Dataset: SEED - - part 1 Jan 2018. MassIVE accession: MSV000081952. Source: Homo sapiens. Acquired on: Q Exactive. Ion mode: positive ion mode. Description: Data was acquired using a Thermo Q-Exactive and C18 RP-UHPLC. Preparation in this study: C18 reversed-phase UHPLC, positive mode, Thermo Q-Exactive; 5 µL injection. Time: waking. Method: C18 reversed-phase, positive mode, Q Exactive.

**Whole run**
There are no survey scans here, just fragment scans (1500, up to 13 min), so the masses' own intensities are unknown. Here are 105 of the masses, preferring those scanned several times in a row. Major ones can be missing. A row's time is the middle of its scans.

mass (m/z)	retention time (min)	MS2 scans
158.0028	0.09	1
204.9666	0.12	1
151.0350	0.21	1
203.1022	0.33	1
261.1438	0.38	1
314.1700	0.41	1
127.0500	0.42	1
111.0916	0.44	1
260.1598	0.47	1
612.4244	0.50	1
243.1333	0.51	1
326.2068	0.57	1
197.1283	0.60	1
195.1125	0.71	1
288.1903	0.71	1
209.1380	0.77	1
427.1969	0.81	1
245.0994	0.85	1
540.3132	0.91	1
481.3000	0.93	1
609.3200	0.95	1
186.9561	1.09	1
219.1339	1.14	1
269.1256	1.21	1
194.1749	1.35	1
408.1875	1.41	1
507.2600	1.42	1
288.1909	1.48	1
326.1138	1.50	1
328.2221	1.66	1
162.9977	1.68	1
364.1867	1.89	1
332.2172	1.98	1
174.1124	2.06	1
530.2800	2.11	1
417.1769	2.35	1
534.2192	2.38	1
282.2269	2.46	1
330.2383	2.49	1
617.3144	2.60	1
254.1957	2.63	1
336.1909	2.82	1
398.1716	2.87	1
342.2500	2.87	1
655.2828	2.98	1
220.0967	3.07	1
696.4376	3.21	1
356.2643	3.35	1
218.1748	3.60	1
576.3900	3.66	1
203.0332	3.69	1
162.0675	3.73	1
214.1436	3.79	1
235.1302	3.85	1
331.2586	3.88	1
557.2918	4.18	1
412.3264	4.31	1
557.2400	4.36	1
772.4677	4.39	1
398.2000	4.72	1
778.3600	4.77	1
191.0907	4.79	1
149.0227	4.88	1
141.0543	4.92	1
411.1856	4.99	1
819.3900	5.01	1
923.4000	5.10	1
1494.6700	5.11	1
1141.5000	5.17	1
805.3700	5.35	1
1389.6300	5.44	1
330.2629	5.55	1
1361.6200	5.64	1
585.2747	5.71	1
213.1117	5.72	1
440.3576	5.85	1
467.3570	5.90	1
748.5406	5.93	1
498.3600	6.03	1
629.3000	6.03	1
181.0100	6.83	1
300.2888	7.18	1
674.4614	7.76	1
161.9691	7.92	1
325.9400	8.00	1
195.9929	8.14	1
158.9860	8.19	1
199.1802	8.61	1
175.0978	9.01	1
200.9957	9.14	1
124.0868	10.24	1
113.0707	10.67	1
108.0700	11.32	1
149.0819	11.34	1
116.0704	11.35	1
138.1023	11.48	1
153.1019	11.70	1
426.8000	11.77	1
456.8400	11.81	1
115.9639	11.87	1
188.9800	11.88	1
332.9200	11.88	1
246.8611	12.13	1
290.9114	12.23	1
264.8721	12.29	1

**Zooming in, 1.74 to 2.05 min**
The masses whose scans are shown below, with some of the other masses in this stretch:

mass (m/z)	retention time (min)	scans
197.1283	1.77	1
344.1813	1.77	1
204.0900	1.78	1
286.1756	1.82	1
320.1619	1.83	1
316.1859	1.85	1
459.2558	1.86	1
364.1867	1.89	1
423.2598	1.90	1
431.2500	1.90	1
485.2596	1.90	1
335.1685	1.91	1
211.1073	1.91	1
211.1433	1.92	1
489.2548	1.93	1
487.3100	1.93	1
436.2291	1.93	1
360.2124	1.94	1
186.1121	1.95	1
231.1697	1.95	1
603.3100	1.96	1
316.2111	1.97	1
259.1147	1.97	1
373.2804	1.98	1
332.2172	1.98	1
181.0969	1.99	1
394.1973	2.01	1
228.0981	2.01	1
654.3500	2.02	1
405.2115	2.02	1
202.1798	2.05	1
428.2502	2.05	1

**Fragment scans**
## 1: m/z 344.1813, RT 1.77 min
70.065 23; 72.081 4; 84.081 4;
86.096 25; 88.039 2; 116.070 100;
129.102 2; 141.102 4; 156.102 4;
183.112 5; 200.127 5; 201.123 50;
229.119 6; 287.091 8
Tentatively Asp-Ile-Pro, CCC(C)C(NC(=O)C(N)CC(=O)O)C(=O)N1CCCC1C(=O)O or a related isomer (C15H25N3O6, [M+H]+).
Structure candidates for C15H25N3O6 [M+H]+, most likely first: 0.35 Asp-Ile-Pro, CCC(C)C(NC(=O)C(N)CC(=O)O)C(=O)N1CCCC1C(=O)O | 0.05 Asp-Leu-Pro, CC(C)CC(NC(=O)C(N)CC(=O)O)C(=O)N1CCCC1C(=O)O | 0.60 none of these
Peak formulas, by exact mass: 229.119 = C10H17N2O4+ | 201.123 = C9H17N2O3+ | 200.127 = C10H18NO3+ | 183.112 = C9H15N2O2+ | 141.102 = C7H13N2O+ | 116.070 = C5H10NO2+ | 86.096 = C5H12N+ | 72.081 = C4H10N+ | 70.065 = C4H8N+

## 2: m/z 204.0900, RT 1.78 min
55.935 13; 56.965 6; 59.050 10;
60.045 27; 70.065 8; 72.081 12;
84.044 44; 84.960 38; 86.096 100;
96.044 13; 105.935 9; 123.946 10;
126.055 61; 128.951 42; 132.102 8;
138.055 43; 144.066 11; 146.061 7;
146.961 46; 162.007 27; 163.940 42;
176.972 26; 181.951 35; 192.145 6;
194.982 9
Fragments with one fitting formula: 138.055 C7H8NO2+, 86.096 C5H12N+, 84.044 C4H6NO+, 72.081 C4H10N+, 70.065 C4H8N+, 60.045 C2H6NO+, 59.050 C3H7O+. Possible markers: 86.096 (leucine or isoleucine immonium), 84.044 (glutamate or glutamine fragment). No formula scored well. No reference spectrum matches.

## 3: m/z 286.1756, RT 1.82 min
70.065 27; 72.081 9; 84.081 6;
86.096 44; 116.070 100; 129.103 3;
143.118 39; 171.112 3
Likely formula C13H23N3O4 ([M+H]+, ion C13H24N3O4+). Class: Carboxylic acids and derivatives.
Structure candidates for C13H23N3O4 [M+H]+, most likely first: 0.50 Gly-Ile-Pro, CCC(C)C(NC(=O)CN)C(=O)N1CCCC1C(=O)O | 0.07 Gly-Leu-Pro, CC(C)CC(NC(=O)CN)C(=O)N1CCCC1C(=O)O | 0.43 none of these
Peak formulas, by exact mass: 143.118 = C7H15N2O+ | 116.070 = C5H10NO2+ | 86.096 = C5H12N+ | 84.081 = C5H10N+ | 72.081 = C4H10N+ | 70.065 = C4H8N+

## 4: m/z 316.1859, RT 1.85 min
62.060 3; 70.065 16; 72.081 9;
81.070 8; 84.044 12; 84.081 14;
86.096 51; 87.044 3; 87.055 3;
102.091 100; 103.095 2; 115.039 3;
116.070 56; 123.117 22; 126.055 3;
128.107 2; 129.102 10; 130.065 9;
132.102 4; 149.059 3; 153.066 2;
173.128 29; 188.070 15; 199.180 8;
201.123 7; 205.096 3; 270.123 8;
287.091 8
Fragments with one fitting formula: 173.128 C8H17N2O2+, 130.065 C9H8N+, 129.102 C6H13N2O+, 123.117 C9H15+, 116.070 C5H10NO2+, 102.091 C5H12NO+, 86.096 C5H12N+, 84.081 C5H10N+, 84.044 C4H6NO+, 81.070 C6H9+, 72.081 C4H10N+, 70.065 C4H8N+. Possible markers: 86.096 (leucine or isoleucine immonium), 70.065 (proline immonium). Ranked ion formulas (unconfirmed): C14H26N3O5+ 0.48. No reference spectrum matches.

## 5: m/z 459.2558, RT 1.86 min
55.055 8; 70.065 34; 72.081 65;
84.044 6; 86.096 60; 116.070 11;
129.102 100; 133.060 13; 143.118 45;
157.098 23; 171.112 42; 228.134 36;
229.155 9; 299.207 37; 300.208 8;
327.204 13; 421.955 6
Likely formula C19H34N6O7 ([M+H]+, ion C19H35N6O7+).
Structure candidates for C19H34N6O7 [M+H]+, most likely first: 0.12 CC(C)CC(NC(=O)CN)C(=O)NCC(=O)NC(C(=O)NCC(=O)NCC(=O)O)C(C)C (in silico) | 0.88 none of these
Peak formulas, by exact mass: 299.207 = C14H27N4O3+ | 229.155 = C11H21N2O3+ | 228.134 = C10H18N3O3+ | 171.112 = C8H15N2O2+ | 157.098 = C7H13N2O2+ | 143.118 = C7H15N2O+ | 133.060 = C4H9N2O3+ | 129.102 = C6H13N2O+ | 116.070 = C5H10NO2+ | 86.096 = C5H12N+ | 84.044 = C4H6NO+ | 72.081 = C4H10N+ | 70.065 = C4H8N+ | 55.055 = C4H7+

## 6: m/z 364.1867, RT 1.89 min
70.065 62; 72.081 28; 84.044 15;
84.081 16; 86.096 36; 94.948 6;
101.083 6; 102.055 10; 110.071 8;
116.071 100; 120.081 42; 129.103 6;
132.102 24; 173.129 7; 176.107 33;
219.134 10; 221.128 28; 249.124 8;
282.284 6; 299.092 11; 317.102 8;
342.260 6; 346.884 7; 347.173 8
Tentatively Phe-Thr-Pro, CC(O)C(NC(=O)C(N)Cc1ccccc1)C(=O)N1CCCC1C(=O)O or a related isomer (C18H25N3O5, [M+H]+). Class: Carboxylic acids and derivatives.
Peak formulas, by exact mass: 249.124 = C13H17N2O3+ | 221.128 = C12H17N2O2+ | 219.134 = C9H19N2O4+ | 176.107 = C11H14NO+ | 173.129 = C8H17N2O2+ | 132.102 = C6H14NO2+ | 129.103 = C6H13N2O+ | 120.081 = C8H10N+ | 116.071 = C5H10NO2+ | 110.071 = C5H8N3+ | 102.055 = C4H8NO2+ | 86.096 = C5H12N+ | 84.081 = C5H10N+ | 84.044 = C4H6NO+ | 72.081 = C4H10N+ | 70.065 = C4H8N+

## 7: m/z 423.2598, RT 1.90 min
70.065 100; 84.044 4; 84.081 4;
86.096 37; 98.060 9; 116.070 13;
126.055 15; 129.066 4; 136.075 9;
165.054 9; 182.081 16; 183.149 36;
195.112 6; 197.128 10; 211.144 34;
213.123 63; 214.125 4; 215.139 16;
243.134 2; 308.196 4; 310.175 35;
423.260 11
Likely formula C21H34N4O5 ([M+H]+, ion C21H35N4O5+). Class: Polypeptides.
Structure candidates for C21H34N4O5 [M+H]+, most likely first: 0.12 CC(C)CC(N)C(=O)N1CCCC1C(=O)N1CCCC1C(=O)N1CCCC1C(=O)O (in silico) | 0.09 CCC(C)C(N)C(=O)N1CCCC1C(=O)N1CCCC1C(=O)N1CCCC1C(=O)O (in silico) | 0.79 none of these
Peak formulas, by exact mass: 423.260 = C21H35N4O5+ (precursor) | 310.175 = C15H24N3O4+ | 215.139 = C10H19N2O3+ | 213.123 = C10H17N2O3+ | 211.144 = C11H19N2O2+ | 197.128 = C10H17N2O2+ | 195.112 = C10H15N2O2+ | 183.149 = C10H19N2O+ | 182.081 = C9H12NO3+ | 165.054 = C9H9O3+ | 136.075 = C8H10NO+ | 129.066 = C5H9N2O2+ | 126.055 = C6H8NO2+ | 116.070 = C5H10NO2+ | 98.060 = C5H8NO+ | 86.096 = C5H12N+ | 84.081 = C5H10N+ | 84.044 = C4H6NO+ | 70.065 = C4H8N+

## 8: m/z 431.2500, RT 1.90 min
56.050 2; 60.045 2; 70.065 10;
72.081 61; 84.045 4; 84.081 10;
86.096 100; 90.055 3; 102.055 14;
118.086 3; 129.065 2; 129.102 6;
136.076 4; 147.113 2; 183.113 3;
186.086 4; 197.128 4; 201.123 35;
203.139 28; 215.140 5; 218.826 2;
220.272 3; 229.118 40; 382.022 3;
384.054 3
Likely formula C19H34N4O7 ([M+H]+, ion C19H35N4O7+).
Peak formulas, by exact mass: 229.118 = C10H17N2O4+ | 215.140 = C10H19N2O3+ | 203.139 = C9H19N2O3+ | 201.123 = C9H17N2O3+ | 197.128 = C10H17N2O2+ | 186.086 = C7H12N3O3+ | 129.102 = C6H13N2O+ | 102.055 = C4H8NO2+ | 86.096 = C5H12N+ | 84.081 = C5H10N+ | 84.045 = C4H6NO+ | 72.081 = C4H10N+ | 70.065 = C4H8N+

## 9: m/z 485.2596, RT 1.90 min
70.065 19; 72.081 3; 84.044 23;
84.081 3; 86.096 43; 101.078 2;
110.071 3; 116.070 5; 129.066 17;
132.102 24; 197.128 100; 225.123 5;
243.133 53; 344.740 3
Ion formula probably C22H37N4O8+. Class: Carboxylic acids and derivatives.
Peak formulas, by exact mass: 243.133 = C11H19N2O4+ | 225.123 = C11H17N2O3+ | 197.128 = C10H17N2O2+ | 132.102 = C6H14NO2+ | 129.066 = C5H9N2O2+ | 116.070 = C5H10NO2+ | 86.096 = C5H12N+ | 84.044 = C4H6NO+ | 70.065 = C4H8N+

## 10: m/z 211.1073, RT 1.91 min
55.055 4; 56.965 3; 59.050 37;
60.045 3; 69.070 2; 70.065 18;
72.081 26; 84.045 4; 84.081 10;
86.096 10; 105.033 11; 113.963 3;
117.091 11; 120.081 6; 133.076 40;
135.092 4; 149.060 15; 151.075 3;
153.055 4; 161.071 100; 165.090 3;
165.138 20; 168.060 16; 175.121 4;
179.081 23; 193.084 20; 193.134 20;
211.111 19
Likely formula C10H14N2O3 ([M+H]+, ion C10H15N2O3+).
Peak formulas, by exact mass: 179.081 = C9H11N2O2+ | 161.071 = C9H9N2O+ | 153.055 = C8H9O3+ | 149.060 = C9H9O2+ | 133.076 = C8H9N2+ | 120.081 = C8H10N+ | 117.091 = C6H13O2+ | 105.033 = C7H5O+ | 86.096 = C5H12N+ | 84.081 = C5H10N+ | 72.081 = C4H10N+ | 70.065 = C4H8N+ | 59.050 = C3H7O+

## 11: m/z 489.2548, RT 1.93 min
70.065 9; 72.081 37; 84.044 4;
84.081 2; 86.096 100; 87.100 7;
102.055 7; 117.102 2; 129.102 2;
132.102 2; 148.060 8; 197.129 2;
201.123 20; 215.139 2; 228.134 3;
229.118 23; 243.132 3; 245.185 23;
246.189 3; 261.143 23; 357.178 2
The ion is C21H37N4O9+.
Peak formulas, by exact mass: 261.143 = C11H21N2O5+ | 245.185 = C12H25N2O3+ | 229.118 = C10H17N2O4+ | 201.123 = C9H17N2O3+ | 148.060 = C5H10NO4+ | 102.055 = C4H8NO2+ | 86.096 = C5H12N+ | 72.081 = C4H10N+ | 70.065 = C4H8N+

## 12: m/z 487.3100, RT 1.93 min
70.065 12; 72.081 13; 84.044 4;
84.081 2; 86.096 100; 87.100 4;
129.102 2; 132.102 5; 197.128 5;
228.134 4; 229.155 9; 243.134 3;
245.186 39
Fragments with one fitting formula: 86.096 C5H12N+, 72.081 C4H10N+, 70.065 C4H8N+. Possible markers: 86.096 (leucine or isoleucine immonium). No formula scored well. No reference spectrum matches.

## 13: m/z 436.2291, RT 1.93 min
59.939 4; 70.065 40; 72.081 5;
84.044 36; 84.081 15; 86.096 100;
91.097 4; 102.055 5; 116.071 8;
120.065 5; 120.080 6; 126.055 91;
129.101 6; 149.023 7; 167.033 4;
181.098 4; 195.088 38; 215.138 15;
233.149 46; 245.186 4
Ion formula probably C18H34N3O9+.
Peak formulas, by exact mass: 245.186 = C12H25N2O3+ | 233.149 = C10H21N2O4+ | 215.138 = C10H19N2O3+ | 167.033 = C8H7O4+ | 149.023 = C8H5O3+ | 126.055 = C6H8NO2+ | 120.080 = C8H10N+ | 120.065 = C4H10NO3+ | 116.071 = C5H10NO2+ | 102.055 = C4H8NO2+ | 86.096 = C5H12N+ | 84.081 = C5H10N+ | 84.044 = C4H6NO+ | 72.081 = C4H10N+ | 70.065 = C4H8N+

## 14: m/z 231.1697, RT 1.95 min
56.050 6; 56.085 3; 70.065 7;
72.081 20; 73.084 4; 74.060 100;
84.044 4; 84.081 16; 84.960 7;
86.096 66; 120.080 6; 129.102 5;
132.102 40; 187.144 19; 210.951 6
Likely formula C11H22N2O3 ([M+H]+, ion C11H23N2O3+).
Peak formulas, by exact mass: 187.144 = C9H19N2O2+ | 132.102 = C6H14NO2+ | 129.102 = C6H13N2O+ | 120.080 = C8H10N+ | 86.096 = C5H12N+ | 84.081 = C5H10N+ | 84.044 = C4H6NO+ | 74.060 = C3H8NO+ | 72.081 = C4H10N+ | 70.065 = C4H8N+ | 56.050 = C3H6N+

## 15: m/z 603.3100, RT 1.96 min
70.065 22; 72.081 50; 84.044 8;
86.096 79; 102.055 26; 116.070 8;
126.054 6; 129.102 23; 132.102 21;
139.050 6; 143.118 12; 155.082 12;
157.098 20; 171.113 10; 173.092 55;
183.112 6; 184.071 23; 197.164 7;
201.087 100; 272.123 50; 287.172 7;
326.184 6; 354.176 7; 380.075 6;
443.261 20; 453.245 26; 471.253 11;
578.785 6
Fragments with one fitting formula: 173.092 C7H13N2O3+, 171.113 C8H15N2O2+, 155.082 C7H11N2O2+, 143.118 C7H15N2O+, 139.050 C6H7N2O2+, 132.102 C6H14NO2+, 129.102 C6H13N2O+, 116.070 C5H10NO2+, 102.055 C4H8NO2+, 86.096 C5H12N+, 84.044 C4H6NO+, 72.081 C4H10N+, 70.065 C4H8N+. Possible markers: 70.065 (proline immonium). No formula scored well. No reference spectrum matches.

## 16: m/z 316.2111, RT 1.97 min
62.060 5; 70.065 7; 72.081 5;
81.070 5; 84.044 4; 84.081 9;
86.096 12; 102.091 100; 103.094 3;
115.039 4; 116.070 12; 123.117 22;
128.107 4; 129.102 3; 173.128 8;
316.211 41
Likely formula C16H29NO5 ([M+H]+, ion C16H30NO5+).
Structure candidates for C16H29NO5 [M+H]+, most likely first: 0.10 COC(=O)CCC(=O)OCCN1C(C)(C)CC(O)CC1(C)C | 0.04 CC1(C)CC(OC(=O)CCCC(=O)O)CC(C)(C)N1CCO (in silico) | 0.04 COC(=O)CCC(=O)OC1CC(C)(C)N(CCO)C(C)(C)C1 (in silico) | 0.82 none of these
Peak formulas, by exact mass: 316.211 = C16H30NO5+ (precursor) | 128.107 = C7H14NO+ | 123.117 = C9H15+ | 116.070 = C5H10NO2+ | 102.091 = C5H12NO+ | 86.096 = C5H12N+ | 84.081 = C5H10N+ | 81.070 = C6H9+ | 72.081 = C4H10N+ | 70.065 = C4H8N+ | 62.060 = C2H8NO+

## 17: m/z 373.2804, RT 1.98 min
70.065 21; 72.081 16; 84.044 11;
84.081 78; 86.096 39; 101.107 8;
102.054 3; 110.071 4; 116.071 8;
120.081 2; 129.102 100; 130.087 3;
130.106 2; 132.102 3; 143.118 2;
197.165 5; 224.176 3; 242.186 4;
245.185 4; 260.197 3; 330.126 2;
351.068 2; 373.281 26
Tentatively Lys-Ile-Leu, CCC(C)C(NC(=O)C(N)CCCCN)C(=O)NC(CC(C)C)C(=O)O or a related isomer (C18H36N4O4, [M+H]+). Class: Polypeptides.
Peak formulas, by exact mass: 373.281 = C18H37N4O4+ (precursor) | 197.165 = C11H21N2O+ | 129.102 = C6H13N2O+ | 116.071 = C5H10NO2+ | 101.107 = C5H13N2+ | 86.096 = C5H12N+ | 84.081 = C5H10N+ | 84.044 = C4H6NO+ | 72.081 = C4H10N+ | 70.065 = C4H8N+

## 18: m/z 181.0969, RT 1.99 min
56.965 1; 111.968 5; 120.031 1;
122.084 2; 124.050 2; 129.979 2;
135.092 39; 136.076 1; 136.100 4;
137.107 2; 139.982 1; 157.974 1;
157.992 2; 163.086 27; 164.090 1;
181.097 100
The ion is C9H13N2O2+.
Peak formulas, by exact mass: 181.097 = C9H13N2O2+ (precursor) | 163.086 = C9H11N2O+ | 137.107 = C8H13N2+ | 136.100 = C8H12N2+• | 135.092 = C8H11N2+

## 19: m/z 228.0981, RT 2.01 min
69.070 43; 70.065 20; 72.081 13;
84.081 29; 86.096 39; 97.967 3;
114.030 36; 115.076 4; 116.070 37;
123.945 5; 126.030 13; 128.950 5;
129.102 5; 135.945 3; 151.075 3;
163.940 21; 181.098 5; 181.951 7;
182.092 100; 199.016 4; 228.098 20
Precursor loses CH2O2 to 182.092. Ranked ion formulas (unconfirmed): C9H14N3O4+ 0.52. Top candidate: [M+H]+ of C9H13N3O4. Under C9H14N3O4+: assigned ions: 182.092 C8H12N3O2+, 129.102 C6H13N2O+, 126.030 C4H4N3O2+, 116.070 C5H10NO2+, 115.076 C6H11O2+, 114.030 C3H4N3O2+, 86.096 C5H12N+, 84.081 C5H10N+, 72.081 C4H10N+, 70.065 C4H8N+, 69.070 C5H9+. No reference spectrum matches.

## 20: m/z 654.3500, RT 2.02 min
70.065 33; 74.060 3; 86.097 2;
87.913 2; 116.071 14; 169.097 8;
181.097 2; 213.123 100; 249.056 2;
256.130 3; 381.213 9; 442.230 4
Fragments with one fitting formula: 169.097 C8H13N2O2+, 116.071 C5H10NO2+, 70.065 C4H8N+. Possible markers: 70.065 (proline immonium). No formula scored well. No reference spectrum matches.

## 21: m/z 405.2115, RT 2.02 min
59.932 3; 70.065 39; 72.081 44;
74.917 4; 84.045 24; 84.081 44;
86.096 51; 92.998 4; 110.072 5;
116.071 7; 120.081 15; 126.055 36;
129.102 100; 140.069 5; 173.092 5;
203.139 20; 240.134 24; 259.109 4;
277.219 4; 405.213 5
Tentatively Glu-Lys-Phe, NCCCCC(NC(=O)C(N)CCC(=O)O)C(=O)NC(Cc1ccccc1)C(=O)O or a related isomer (C20H30N4O6, [M+H-H2O]+).
Structure candidates for C20H30N4O6 [M+H-H2O]+, most likely first: 0.18 Glu-Lys-Phe, NCCCCC(NC(=O)C(N)CCC(=O)O)C(=O)NC(Cc1ccccc1)C(=O)O | 0.82 none of these
Peak formulas, by exact mass: 405.213 = C20H29N4O5+ (precursor) | 240.134 = C11H18N3O3+ | 203.139 = C9H19N2O3+ | 173.092 = C7H13N2O3+ | 129.102 = C6H13N2O+ | 126.055 = C6H8NO2+ | 120.081 = C8H10N+ | 116.071 = C5H10NO2+ | 110.072 = C5H8N3+ | 86.096 = C5H12N+ | 84.081 = C5H10N+ | 84.045 = C4H6NO+ | 72.081 = C4H10N+ | 70.065 = C4H8N+

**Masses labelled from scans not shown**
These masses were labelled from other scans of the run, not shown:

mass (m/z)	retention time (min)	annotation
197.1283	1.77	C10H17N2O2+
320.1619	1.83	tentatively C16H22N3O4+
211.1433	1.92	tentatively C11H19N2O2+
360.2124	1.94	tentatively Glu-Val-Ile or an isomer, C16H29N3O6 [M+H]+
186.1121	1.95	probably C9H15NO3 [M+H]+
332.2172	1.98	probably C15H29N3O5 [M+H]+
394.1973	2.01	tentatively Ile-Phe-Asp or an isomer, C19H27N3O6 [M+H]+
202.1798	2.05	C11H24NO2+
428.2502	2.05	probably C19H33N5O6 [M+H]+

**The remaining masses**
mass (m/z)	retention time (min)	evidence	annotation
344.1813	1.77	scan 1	tentatively Asp-Ile-Pro or an isomer, C15H25N3O6 [M+H]+
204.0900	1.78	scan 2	unknown
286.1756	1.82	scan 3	probably C13H23N3O4 [M+H]+
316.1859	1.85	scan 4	unknown
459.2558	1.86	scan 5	probably C19H34N6O7 [M+H]+
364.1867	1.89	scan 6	tentatively Phe-Thr-Pro or an isomer, C18H25N3O5 [M+H]+
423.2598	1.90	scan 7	probably C21H34N4O5 [M+H]+
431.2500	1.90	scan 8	probably C19H34N4O7 [M+H]+
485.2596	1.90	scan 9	tentatively C22H37N4O8+
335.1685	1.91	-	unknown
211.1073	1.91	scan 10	probably C10H14N2O3 [M+H]+
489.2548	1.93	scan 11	C21H37N4O9+
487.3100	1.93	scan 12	unknown
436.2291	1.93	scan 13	tentatively C18H34N3O9+
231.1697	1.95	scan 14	probably C11H22N2O3 [M+H]+
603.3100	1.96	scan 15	unknown
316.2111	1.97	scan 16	probably C16H29NO5 [M+H]+
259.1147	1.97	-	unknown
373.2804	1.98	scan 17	tentatively Lys-Ile-Leu or an isomer, C18H36N4O4 [M+H]+
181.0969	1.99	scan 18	C9H13N2O2+
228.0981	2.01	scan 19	unknown
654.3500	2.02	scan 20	unknown
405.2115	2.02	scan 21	tentatively Glu-Lys-Phe or an isomer, C20H30N4O6 [M+H-H2O]+